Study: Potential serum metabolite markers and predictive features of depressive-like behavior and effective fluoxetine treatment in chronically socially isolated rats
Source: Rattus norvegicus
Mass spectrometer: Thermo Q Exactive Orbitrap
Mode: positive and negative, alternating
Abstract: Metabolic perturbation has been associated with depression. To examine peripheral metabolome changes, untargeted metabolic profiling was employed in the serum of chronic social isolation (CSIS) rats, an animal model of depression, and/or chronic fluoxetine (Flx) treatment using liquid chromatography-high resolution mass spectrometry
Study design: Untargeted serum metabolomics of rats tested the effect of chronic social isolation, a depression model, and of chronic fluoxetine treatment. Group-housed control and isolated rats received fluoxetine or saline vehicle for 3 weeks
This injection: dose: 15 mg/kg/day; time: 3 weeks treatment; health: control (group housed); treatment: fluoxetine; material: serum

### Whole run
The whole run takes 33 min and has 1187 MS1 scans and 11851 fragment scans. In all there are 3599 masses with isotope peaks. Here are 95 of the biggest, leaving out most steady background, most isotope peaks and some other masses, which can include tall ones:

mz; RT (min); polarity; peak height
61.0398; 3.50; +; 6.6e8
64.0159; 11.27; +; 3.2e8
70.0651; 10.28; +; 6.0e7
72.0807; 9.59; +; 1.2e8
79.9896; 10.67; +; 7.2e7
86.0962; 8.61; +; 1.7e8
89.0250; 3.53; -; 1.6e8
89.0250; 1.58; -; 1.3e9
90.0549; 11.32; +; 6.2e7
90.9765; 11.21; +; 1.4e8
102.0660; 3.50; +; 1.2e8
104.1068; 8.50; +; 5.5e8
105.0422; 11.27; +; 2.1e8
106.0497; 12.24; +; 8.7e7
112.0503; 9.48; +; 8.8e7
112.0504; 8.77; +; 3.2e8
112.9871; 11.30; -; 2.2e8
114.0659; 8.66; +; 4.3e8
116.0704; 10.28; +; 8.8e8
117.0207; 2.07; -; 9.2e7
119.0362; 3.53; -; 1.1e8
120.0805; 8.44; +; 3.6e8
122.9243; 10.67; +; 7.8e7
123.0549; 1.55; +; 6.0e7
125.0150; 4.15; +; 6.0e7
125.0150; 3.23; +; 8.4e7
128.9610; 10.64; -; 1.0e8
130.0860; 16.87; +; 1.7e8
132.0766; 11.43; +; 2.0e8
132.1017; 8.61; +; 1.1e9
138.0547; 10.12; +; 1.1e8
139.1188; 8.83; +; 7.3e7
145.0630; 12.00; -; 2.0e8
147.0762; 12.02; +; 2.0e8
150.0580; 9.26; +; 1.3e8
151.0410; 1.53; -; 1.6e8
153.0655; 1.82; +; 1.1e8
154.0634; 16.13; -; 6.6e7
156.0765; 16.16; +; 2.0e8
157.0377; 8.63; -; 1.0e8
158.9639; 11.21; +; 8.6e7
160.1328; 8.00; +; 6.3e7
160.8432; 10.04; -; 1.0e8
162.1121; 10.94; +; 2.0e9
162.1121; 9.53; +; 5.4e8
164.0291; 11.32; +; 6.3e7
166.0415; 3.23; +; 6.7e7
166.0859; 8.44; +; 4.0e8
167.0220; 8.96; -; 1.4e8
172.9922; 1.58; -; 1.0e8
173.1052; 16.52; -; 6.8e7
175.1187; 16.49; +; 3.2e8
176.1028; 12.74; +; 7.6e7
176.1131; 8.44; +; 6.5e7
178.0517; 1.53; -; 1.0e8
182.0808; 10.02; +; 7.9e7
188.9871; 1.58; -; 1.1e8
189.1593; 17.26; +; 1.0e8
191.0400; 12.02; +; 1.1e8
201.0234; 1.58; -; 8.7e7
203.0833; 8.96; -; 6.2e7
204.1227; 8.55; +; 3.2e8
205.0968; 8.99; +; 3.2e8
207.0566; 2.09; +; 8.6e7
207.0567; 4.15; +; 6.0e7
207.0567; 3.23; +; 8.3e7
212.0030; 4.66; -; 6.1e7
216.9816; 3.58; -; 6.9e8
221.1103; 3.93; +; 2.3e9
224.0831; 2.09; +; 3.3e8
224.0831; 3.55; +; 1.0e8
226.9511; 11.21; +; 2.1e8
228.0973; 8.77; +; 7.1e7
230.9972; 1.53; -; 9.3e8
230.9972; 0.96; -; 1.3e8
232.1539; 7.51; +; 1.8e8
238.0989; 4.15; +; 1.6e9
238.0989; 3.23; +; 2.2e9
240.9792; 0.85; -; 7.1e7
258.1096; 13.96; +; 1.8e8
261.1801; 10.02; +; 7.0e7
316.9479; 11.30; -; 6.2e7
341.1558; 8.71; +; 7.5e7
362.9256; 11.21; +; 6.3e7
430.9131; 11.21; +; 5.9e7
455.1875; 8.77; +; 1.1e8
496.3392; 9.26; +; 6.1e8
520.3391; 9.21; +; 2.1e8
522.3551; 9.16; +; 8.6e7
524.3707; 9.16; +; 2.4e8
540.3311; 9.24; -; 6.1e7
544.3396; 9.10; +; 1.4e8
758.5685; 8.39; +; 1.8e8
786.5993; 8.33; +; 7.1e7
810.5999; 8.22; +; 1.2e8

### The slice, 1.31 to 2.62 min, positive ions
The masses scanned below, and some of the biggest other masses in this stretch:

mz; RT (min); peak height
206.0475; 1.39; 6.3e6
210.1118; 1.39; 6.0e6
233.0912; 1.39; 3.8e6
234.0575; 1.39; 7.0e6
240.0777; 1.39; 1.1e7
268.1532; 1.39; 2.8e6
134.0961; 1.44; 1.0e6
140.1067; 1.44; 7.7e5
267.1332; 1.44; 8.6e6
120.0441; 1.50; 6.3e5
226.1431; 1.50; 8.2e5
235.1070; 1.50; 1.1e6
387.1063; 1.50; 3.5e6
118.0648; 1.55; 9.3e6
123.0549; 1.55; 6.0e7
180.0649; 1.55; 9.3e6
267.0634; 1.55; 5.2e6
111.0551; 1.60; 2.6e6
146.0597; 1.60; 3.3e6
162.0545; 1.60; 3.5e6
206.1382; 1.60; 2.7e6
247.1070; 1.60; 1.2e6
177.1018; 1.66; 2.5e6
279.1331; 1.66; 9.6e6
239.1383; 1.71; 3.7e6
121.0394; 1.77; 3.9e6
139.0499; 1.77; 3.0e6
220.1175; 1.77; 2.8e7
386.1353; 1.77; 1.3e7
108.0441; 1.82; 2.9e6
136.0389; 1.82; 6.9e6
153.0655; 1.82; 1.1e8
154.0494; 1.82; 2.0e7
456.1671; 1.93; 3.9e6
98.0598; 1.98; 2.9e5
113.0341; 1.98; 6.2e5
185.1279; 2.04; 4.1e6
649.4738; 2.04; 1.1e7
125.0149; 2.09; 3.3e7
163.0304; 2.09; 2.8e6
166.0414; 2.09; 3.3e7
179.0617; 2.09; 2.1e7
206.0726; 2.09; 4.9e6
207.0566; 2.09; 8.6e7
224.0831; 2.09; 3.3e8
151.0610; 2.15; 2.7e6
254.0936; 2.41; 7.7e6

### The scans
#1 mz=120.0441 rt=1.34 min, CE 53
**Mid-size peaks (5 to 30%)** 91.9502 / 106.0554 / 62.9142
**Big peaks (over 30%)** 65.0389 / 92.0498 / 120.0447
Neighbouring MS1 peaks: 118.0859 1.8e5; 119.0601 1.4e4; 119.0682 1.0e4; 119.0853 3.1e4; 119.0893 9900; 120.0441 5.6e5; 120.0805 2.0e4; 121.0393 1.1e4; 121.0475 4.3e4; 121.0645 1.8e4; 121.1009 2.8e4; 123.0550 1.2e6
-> Composition C7H6NO+; not identified further. Estimated probability 1.00.
Fragment ions: 120.0447: C7H6NO+ (precursor); 92.0498: C6H6N+; 65.0389: C5H5+

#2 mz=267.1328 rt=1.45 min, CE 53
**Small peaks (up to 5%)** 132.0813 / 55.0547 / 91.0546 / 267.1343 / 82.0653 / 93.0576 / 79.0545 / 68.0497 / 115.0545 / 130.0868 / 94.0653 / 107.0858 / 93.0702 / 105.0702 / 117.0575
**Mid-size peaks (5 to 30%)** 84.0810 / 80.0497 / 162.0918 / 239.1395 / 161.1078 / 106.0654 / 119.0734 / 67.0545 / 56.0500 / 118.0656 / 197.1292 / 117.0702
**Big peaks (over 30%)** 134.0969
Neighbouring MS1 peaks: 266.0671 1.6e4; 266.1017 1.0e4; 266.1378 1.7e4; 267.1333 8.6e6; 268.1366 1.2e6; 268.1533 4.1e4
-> Ion C13H19N2O4+, likely [M+H]+ of C13H18N2O4; structure open. Estimated probability 0.90. Likely class: Carboxylic acids and derivatives.
Possible structures for C13H18N2O4 [M+H]+ (probability): CC(=O)NC(CCCCn1cccc1C=O)C(=O)O (in silico) 0.22; other 0.78
Fragment ions: 267.1343: C13H19N2O4+ (precursor); 239.1395: C12H19N2O3+; 197.1292: C10H17N2O2+; 162.0918: C10H12NO+; 161.1078: C10H13N2+; 134.0969: C9H12N+; 132.0813: C9H10N+; 118.0656: C8H8N+; 117.0702: C9H9+; 106.0654: C7H8N+; 91.0546: C7H7+; 84.0810: C5H10N+; 80.0497: C5H6N+; 67.0545: C5H7+; 56.0500: C3H6N+; 55.0547: C4H7+

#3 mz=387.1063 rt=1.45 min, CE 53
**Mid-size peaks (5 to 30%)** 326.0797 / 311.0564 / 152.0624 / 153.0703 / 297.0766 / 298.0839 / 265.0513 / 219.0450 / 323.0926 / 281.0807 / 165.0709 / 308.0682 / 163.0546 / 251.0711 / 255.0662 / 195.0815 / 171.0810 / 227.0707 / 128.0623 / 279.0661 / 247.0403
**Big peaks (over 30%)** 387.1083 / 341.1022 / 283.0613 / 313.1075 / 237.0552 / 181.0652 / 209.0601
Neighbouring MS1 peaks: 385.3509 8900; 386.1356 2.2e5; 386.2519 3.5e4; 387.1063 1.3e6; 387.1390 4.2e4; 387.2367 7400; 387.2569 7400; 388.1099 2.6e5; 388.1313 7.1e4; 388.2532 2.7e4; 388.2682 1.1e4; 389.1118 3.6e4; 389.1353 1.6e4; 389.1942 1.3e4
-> Ion C20H19O8+, likely [M+H]+ of C20H18O8; structure open. Estimated probability 0.90.
Fragment ions: 387.1083: C20H19O8+ (precursor); 341.1022: C19H17O6+; 326.0797: C18H14O6+•; 323.0926: C19H15O5+; 313.1075: C18H17O5+; 311.0564: C17H11O6+; 308.0682: C18H12O5+•; 298.0839: C17H14O5+•; 297.0766: C17H13O5+; 283.0613: C16H11O5+; 281.0807: C17H13O4+; 279.0661: C17H11O4+; 265.0513: C16H9O4+; 255.0662: C15H11O4+; 251.0711: C16H11O3+; 237.0552: C15H9O3+; 227.0707: C14H11O3+; 209.0601: C14H9O2+; 195.0815: C14H11O+; 181.0652: C13H9O+; 171.0810: C12H11O+; 165.0709: C13H9+; 163.0546: C13H7+; 153.0703: C12H9+; 152.0624: C12H8+•

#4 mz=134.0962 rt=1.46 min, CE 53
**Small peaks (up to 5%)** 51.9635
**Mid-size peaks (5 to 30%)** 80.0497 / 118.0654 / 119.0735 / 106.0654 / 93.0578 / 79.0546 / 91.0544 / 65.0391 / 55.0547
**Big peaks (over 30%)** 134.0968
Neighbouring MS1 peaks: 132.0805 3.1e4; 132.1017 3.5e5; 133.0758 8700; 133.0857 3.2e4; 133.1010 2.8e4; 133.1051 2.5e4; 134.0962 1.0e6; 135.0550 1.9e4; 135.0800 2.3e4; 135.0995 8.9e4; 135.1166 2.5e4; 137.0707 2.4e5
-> Appears at about the same time as scan 2, whose fragments include this mass, so it may be a piece broken off in the ion source. Going by this scan only: Composition C9H12N+; not identified further. Possibly formed in the source. Estimated probability 1.00.
Fragment ions: 134.0968: C9H12N+ (precursor); 119.0735: C8H9N+•; 118.0654: C8H8N+; 106.0654: C7H8N+; 93.0578: C6H7N+•; 91.0544: C7H7+; 80.0497: C5H6N+; 79.0546: C6H7+; 65.0391: C5H5+; 55.0547: C4H7+

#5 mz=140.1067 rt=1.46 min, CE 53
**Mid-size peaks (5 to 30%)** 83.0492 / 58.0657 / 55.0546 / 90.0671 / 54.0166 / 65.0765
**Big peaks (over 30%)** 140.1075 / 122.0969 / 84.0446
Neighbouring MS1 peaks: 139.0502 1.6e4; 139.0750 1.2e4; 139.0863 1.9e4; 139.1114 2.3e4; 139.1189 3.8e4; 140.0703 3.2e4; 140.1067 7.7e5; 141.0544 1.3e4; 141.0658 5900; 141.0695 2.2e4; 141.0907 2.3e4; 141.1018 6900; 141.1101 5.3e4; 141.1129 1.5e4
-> Composition C8H14NO+; not identified further. Estimated probability 1.00.
Fragment ions: 140.1075: C8H14NO+ (precursor); 122.0969: C8H12N+; 84.0446: C4H6NO+; 83.0492: C5H7O+; 58.0657: C3H8N+; 55.0546: C4H7+

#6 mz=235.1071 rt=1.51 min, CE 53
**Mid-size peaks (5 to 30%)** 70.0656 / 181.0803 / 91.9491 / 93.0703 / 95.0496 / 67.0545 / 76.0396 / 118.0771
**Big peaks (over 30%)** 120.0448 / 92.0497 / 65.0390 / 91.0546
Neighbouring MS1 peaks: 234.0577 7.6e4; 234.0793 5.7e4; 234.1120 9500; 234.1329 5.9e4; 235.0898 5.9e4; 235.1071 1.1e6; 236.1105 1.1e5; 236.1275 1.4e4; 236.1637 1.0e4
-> Ion formula probably C12H15N2O3+. Estimated probability 0.60.
Fragment ions: 120.0448: C7H6NO+; 95.0496: C6H7O+; 93.0703: C7H9+; 92.0497: C6H6N+; 91.0546: C7H7+; 76.0396: C2H6NO2+; 70.0656: C4H8N+; 67.0545: C5H7+; 65.0390: C5H5+

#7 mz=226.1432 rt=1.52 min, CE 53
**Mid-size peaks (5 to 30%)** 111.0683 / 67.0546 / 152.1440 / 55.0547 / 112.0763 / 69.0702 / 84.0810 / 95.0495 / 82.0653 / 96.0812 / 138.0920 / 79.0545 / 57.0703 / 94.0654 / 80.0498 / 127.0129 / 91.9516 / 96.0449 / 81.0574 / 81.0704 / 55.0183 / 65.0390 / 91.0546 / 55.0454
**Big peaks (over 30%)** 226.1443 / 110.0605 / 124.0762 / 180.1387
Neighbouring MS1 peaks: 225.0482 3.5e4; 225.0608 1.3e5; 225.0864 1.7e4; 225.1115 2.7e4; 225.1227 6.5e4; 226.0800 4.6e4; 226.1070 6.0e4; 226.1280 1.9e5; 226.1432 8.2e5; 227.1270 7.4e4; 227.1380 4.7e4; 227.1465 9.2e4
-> Ion C12H20NO3+, likely [M+H]+ of C12H19NO3; structure open. Estimated probability 0.89.
Possible structures for C12H19NO3 [M+H]+ (probability): C=CC12CCC(=O)N1C(C(C)(C)C)OC2O 0.10; other 0.90
Fragment ions: 226.1443: C12H20NO3+ (precursor); 180.1387: C11H18NO+; 152.1440: C10H18N+; 138.0920: C8H12NO+; 124.0762: C7H10NO+; 112.0763: C6H10NO+; 110.0605: C6H8NO+; 96.0812: C6H10N+; 96.0449: C5H6NO+; 95.0495: C6H7O+; 94.0654: C6H8N+; 91.0546: C7H7+; 84.0810: C5H10N+; 82.0653: C5H8N+; 81.0704: C6H9+; 80.0498: C5H6N+; 79.0545: C6H7+; 69.0702: C5H9+; 67.0546: C5H7+; 65.0390: C5H5+; 57.0703: C4H9+; 55.0547: C4H7+; 55.0183: C3H3O+

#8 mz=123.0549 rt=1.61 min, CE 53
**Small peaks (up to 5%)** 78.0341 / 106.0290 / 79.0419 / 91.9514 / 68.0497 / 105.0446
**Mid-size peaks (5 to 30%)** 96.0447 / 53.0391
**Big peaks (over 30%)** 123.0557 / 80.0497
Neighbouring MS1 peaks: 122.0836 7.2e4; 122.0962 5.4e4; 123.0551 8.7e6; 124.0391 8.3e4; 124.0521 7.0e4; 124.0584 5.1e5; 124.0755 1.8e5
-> Level 2: Nicotinamide | C6H6N2O | [M+H]+ | c1ncccc1C(N)=O.
Fragment ions: 123.0557: C6H7N2O+ (precursor); 106.0290: C6H4NO+; 105.0446: C6H5N2+; 96.0447: C5H6NO+; 80.0497: C5H6N+; 78.0341: C5H4N+; 68.0497: C4H6N+; 53.0391: C4H5+

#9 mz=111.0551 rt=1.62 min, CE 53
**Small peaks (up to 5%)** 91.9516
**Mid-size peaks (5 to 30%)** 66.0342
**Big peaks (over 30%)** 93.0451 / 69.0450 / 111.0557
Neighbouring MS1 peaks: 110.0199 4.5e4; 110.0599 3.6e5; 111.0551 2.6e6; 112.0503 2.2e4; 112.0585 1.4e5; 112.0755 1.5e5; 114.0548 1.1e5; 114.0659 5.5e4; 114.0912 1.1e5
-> Ion C5H7N2O+, likely [M+H]+ of C5H6N2O; structure open. Estimated probability 1.00.
Possible structures for C5H6N2O [M+H]+ (probability): 1-(1H-imidazol-5-yl)ethanone, CC(=O)c1cnc[nH]1 0.16; 1-(1H-pyrazol-5-yl)ethanone, CC(=O)c1ccn[nH]1 0.13; 1-(2H-imidazol-2-yl)ethanone, CC(=O)C1N=CC=N1 0.06; other 0.65
Fragment ions: 111.0557: C5H7N2O+ (precursor); 93.0451: C5H5N2+; 69.0450: C3H5N2+; 66.0342: C4H4N+

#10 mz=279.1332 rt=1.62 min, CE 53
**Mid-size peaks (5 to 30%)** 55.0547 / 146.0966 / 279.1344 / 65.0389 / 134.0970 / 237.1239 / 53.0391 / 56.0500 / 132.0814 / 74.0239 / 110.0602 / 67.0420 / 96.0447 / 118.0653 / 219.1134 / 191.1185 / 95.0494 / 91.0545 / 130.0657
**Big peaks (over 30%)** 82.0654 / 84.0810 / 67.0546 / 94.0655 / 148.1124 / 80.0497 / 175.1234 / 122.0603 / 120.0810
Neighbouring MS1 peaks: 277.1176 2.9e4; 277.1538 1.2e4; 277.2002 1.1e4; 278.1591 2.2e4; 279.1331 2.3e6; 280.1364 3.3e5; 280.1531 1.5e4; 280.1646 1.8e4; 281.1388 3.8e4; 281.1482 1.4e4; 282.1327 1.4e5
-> Composition C14H19N2O4+; not identified further. This ion alone may not settle the call. Estimated probability 0.94.
Fragment ions: 279.1344: C14H19N2O4+ (precursor); 237.1239: C12H17N2O3+; 219.1134: C12H15N2O2+; 191.1185: C11H15N2O+; 175.1234: C11H15N2+; 148.1124: C10H14N+; 146.0966: C10H12N+; 134.0970: C9H12N+; 132.0814: C9H10N+; 130.0657: C9H8N+; 122.0603: C7H8NO+; 120.0810: C8H10N+; 118.0653: C8H8N+; 110.0602: C6H8NO+; 96.0447: C5H6NO+; 95.0494: C6H7O+; 94.0655: C6H8N+; 91.0545: C7H7+; 84.0810: C5H10N+; 82.0654: C5H8N+; 80.0497: C5H6N+; 74.0239: C2H4NO2+; 67.0546: C5H7+; 65.0389: C5H5+; 56.0500: C3H6N+; 55.0547: C4H7+; 53.0391: C4H5+

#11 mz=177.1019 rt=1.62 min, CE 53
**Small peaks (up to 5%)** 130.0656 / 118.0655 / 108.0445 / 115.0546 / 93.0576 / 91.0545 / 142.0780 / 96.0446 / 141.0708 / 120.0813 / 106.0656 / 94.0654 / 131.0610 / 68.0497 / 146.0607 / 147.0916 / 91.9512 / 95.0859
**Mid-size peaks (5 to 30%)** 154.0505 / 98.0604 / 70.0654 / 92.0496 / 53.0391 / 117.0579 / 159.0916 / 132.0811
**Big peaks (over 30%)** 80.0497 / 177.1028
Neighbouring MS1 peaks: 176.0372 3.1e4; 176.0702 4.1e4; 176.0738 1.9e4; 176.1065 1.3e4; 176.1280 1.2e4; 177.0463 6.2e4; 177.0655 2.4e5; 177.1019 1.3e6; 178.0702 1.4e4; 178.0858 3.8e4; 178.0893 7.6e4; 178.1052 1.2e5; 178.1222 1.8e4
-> Formula C10H12N2O, ion [M+H]+. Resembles cotinine (CN1C(=O)CCC1c1cccnc1) but not peak for peak; possibly an isomer. The isomer N-Formylnornicotine (O=CN1CCCC1c1cccnc1) fits about as well.
Fragment ions: 177.1028: C10H13N2O+ (precursor); 120.0813: C8H10N+; 118.0655: C8H8N+; 98.0604: C5H8NO+; 96.0446: C5H6NO+; 91.0545: C7H7+; 80.0497: C5H6N+; 70.0654: C4H8N+; 68.0497: C4H6N+; 53.0391: C4H5+

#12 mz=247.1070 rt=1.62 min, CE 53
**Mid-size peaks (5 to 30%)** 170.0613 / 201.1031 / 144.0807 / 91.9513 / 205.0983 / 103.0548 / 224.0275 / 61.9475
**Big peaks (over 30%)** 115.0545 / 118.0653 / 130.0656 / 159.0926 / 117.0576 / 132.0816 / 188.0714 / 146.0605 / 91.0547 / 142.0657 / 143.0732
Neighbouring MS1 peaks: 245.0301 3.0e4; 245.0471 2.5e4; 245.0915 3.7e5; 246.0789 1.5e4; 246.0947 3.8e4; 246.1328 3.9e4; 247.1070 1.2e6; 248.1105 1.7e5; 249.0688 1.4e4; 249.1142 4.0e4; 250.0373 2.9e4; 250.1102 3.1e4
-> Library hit: N-Acetyltryptophan; C13H14N2O3; [M+H]+; CC(=O)NC(Cc1c[nH]c2ccccc12)C(=O)O.
Fragment ions: 188.0714: C11H10NO2+; 170.0613: C11H8NO+; 159.0926: C10H11N2+ tryptophan immonium; 146.0605: C9H8NO+; 144.0807: C10H10N+; 143.0732: C10H9N+•; 142.0657: C10H8N+; 132.0816: C9H10N+; 130.0656: C9H8N+ indolylmethyl (quinolinium); 118.0653: C8H8N+; 117.0576: C8H7N+•; 115.0545: C9H7+; 103.0548: C8H7+; 91.0547: C7H7+

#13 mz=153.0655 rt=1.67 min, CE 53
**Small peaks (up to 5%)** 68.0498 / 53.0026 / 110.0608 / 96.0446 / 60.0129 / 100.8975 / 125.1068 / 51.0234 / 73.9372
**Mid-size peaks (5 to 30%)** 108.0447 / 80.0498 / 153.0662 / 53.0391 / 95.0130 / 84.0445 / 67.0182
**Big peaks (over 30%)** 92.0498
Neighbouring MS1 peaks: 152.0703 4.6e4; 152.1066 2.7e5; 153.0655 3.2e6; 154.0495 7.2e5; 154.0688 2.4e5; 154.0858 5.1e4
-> C7H8N2O2, [M+H]+, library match (level 2). SMILES Cn1ccc(=O)c(C(=N)O)c1.
Fragment ions: 153.0662: C7H9N2O2+ (precursor); 108.0447: C6H6NO+; 95.0130: C5H3O2+; 92.0498: C6H6N+; 84.0445: C4H6NO+; 80.0498: C5H6N+; 68.0498: C4H6N+; 67.0182: C4H3O+; 53.0391: C4H5+; 53.0026: C3HO+; 51.0234: C4H3+

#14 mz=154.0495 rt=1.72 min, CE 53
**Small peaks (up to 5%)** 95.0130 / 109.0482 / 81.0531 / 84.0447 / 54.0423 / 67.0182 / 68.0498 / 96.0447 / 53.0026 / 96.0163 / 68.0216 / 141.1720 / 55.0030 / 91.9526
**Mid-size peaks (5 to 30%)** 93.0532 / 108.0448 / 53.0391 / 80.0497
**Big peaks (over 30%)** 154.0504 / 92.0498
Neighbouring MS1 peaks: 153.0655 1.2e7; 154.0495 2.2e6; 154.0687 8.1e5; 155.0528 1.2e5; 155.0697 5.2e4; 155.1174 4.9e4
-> Ion C7H8NO3+, likely [M+H]+ of C7H7NO3; structure open. Estimated probability 0.99. Likely class: Pyridines and derivatives.
Possible structures for C7H7NO3 [M+H]+ (probability): 1-methyl-4-oxopyridine-3-carboxylic acid, Cn1ccc(=O)c(C(=O)O)c1 0.24; 4-Hydroxy-6-methylnicotinic acid, Cc1cc(=O)c(C(=O)O)c[nH]1 0.06; other 0.70
Fragment ions: 154.0504: C7H8NO3+ (precursor); 108.0448: C6H6NO+; 96.0447: C5H6NO+; 95.0130: C5H3O2+; 92.0498: C6H6N+; 84.0447: C4H6NO+; 80.0497: C5H6N+; 68.0498: C4H6N+; 67.0182: C4H3O+; 53.0391: C4H5+

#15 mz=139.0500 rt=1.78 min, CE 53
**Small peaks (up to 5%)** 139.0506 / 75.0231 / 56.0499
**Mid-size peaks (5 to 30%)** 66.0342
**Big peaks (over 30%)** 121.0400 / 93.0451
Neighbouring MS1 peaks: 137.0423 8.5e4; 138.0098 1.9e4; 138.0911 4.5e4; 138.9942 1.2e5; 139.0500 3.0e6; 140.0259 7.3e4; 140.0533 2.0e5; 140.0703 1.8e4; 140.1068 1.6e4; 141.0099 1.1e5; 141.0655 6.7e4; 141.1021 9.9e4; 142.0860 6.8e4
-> Ion C6H7N2O2+, likely [M+H]+ of C6H6N2O2; structure open. Estimated probability 1.00.
Possible structures for C6H6N2O2 [M+H]+ (probability): Urocanic acid, O=C(O)C=Cc1cnc[nH]1 0.35; 2-aminonicotinic acid, Nc1ncccc1C(=O)O 0.09; other 0.56
Fragment ions: 139.0506: C6H7N2O2+ (precursor); 121.0400: C6H5N2O+; 93.0451: C5H5N2+; 66.0342: C4H4N+

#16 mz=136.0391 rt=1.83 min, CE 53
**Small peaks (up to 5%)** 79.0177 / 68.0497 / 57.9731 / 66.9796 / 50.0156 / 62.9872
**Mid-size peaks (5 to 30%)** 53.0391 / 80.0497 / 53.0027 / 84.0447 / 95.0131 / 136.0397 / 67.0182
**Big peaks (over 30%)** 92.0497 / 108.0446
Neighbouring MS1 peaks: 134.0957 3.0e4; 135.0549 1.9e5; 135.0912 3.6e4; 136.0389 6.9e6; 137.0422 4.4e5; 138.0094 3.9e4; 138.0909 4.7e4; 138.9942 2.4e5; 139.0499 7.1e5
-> Comes out with scan 14, and together they fit one molecule, C7H7NO3, as [M+H]+ there and [M+H-H2O]+ here. The ion is then C7H6NO2+.
Fragment ions: 136.0397: C7H6NO2+ (precursor); 108.0446: C6H6NO+; 95.0131: C5H3O2+; 92.0497: C6H6N+; 80.0497: C5H6N+; 67.0182: C4H3O+; 53.0391: C4H5+; 53.0027: C3HO+

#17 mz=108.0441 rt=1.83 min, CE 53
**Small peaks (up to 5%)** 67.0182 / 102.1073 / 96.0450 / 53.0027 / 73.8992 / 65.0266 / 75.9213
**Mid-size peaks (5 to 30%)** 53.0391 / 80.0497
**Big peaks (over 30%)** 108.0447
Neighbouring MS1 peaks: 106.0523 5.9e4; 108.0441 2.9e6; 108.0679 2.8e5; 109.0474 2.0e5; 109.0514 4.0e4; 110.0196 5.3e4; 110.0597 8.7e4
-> Elutes with scan 13, which has this ion among its fragments, so it may be a piece broken off in the ion source. Without that clue: Composition C6H6NO+; not identified further. Possibly formed in the source. Estimated probability 0.99.
Fragment ions: 108.0447: C6H6NO+ (precursor); 80.0497: C5H6N+; 67.0182: C4H3O+; 53.0391: C4H5+; 53.0027: C3HO+

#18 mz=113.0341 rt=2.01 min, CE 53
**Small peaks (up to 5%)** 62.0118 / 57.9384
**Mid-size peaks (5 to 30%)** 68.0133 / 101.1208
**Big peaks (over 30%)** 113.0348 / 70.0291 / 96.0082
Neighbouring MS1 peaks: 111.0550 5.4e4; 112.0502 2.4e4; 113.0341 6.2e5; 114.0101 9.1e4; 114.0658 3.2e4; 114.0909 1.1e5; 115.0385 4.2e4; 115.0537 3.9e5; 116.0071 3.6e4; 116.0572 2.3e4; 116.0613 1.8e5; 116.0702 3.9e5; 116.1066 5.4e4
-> [M+H]+ of C4H4N2O2; probably Uracil, O=c1cc[nH]c(=O)[nH]1 or a near isomer. Estimated probability 0.79.
Possible structures for C4H4N2O2 [M+H]+ (probability): Uracil, O=c1cc[nH]c(=O)[nH]1 0.40; other 0.60
Fragment ions: 113.0348: C4H5N2O2+ (precursor); 96.0082: C4H2NO2+; 70.0291: C3H4NO+; 68.0133: C3H2NO+

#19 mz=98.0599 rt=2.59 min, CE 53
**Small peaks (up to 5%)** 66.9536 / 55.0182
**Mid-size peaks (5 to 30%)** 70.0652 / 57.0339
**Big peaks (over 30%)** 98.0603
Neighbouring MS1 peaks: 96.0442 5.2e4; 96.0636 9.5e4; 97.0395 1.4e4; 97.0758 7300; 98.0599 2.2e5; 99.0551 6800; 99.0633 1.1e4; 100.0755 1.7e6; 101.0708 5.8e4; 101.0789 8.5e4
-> Composition C5H8NO+; not identified further. Estimated probability 0.98.
Fragment ions: 98.0603: C5H8NO+ (precursor); 70.0652: C4H8N+; 57.0339: C3H5O+; 55.0182: C3H3O+

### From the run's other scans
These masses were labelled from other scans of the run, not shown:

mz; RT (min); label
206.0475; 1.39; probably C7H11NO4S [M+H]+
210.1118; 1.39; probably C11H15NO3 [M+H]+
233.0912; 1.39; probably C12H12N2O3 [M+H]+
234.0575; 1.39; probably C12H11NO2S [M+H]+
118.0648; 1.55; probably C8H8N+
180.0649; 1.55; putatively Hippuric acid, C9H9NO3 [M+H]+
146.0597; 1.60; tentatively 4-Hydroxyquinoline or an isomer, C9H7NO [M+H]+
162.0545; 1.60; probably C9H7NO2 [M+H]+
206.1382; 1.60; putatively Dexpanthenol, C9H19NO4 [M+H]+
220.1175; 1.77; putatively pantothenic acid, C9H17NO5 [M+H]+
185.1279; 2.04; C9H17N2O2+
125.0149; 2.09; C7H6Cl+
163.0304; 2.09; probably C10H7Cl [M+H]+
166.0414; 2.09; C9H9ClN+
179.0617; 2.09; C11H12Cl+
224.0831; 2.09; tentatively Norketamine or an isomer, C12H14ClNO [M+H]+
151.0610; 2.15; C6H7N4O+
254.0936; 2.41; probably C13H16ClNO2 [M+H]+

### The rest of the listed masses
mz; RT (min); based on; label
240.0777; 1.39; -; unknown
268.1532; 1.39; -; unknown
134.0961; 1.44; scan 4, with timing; C9H12N+, probably an in-source fragment of the molecule that gives 267.1332 (C13H18N2O4)
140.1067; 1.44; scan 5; C8H14NO+
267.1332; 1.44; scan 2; probably C13H18N2O4 [M+H]+
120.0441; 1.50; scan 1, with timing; C7H6NO+, probably an in-source fragment of the molecule that gives 235.1070 (tentatively C12H15N2O3+)
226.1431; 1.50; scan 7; probably C12H19NO3 [M+H]+
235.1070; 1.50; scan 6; tentatively C12H15N2O3+
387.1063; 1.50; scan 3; probably C20H18O8 [M+H]+
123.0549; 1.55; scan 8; putatively Nicotinamide, C6H6N2O [M+H]+
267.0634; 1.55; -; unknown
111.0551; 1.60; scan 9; probably C5H6N2O [M+H]+
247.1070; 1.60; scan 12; putatively N-Acetyltryptophan, C13H14N2O3 [M+H]+
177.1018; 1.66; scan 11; tentatively cotinine or an isomer, C10H12N2O [M+H]+
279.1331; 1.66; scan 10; probably C14H19N2O4+
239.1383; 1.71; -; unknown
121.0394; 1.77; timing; probably [M+H-H2O]+ of the molecule that gives 139.0499 (C6H6N2O2)
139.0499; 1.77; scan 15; probably C6H6N2O2 [M+H]+
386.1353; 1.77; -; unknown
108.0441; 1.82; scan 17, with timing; C6H6NO+, probably an in-source fragment of the molecule that gives 153.0655 (putatively Cn1ccc(=O)c(C(=N)O)c1)
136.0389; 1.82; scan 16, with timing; probably [M+H-H2O]+ of the molecule that gives 154.0494 (C7H7NO3)
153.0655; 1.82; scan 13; putatively Cn1ccc(=O)c(C(=N)O)c1, C7H8N2O2 [M+H]+
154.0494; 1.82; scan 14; probably C7H7NO3 [M+H]+
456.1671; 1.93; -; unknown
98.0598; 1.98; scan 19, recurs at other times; C5H8NO+ (perhaps background, or a peak's tail)
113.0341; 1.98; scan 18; likely Uracil or an isomer, C4H4N2O2 [M+H]+
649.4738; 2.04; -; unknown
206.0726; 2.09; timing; probably [M+H-H2O]+ of the molecule that gives 224.0831 (tentatively Norketamine or an isomer)
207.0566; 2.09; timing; probably [M+H-NH3]+ of the molecule that gives 224.0831 (tentatively Norketamine or an isomer)

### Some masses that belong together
- At 1.44 min, 2 masses probably come from one molecule, C13H18N2O4: 267.1332 [M+H]+ and 134.0961 fragment.
- At 1.77 min, 2 masses probably come from one molecule, C6H6N2O2: 139.0499 [M+H]+ and 121.0394 [M+H-H2O]+.
- At 1.82 min, 2 masses probably come from one molecule, putatively Cn1ccc(=O)c(C(=N)O)c1 (C7H8N2O2): 153.0655 [M+H]+ and 108.0441 fragment.
- At 1.82 min, 2 masses probably come from one molecule, C7H7NO3: 154.0494 [M+H]+ and 136.0389 [M+H-H2O]+.
- At 2.09 min, 3 masses probably come from one molecule, tentatively Norketamine or an isomer (C12H14ClNO): 224.0831 [M+H]+, 206.0726 [M+H-H2O]+ and 207.0566 [M+H-NH3]+.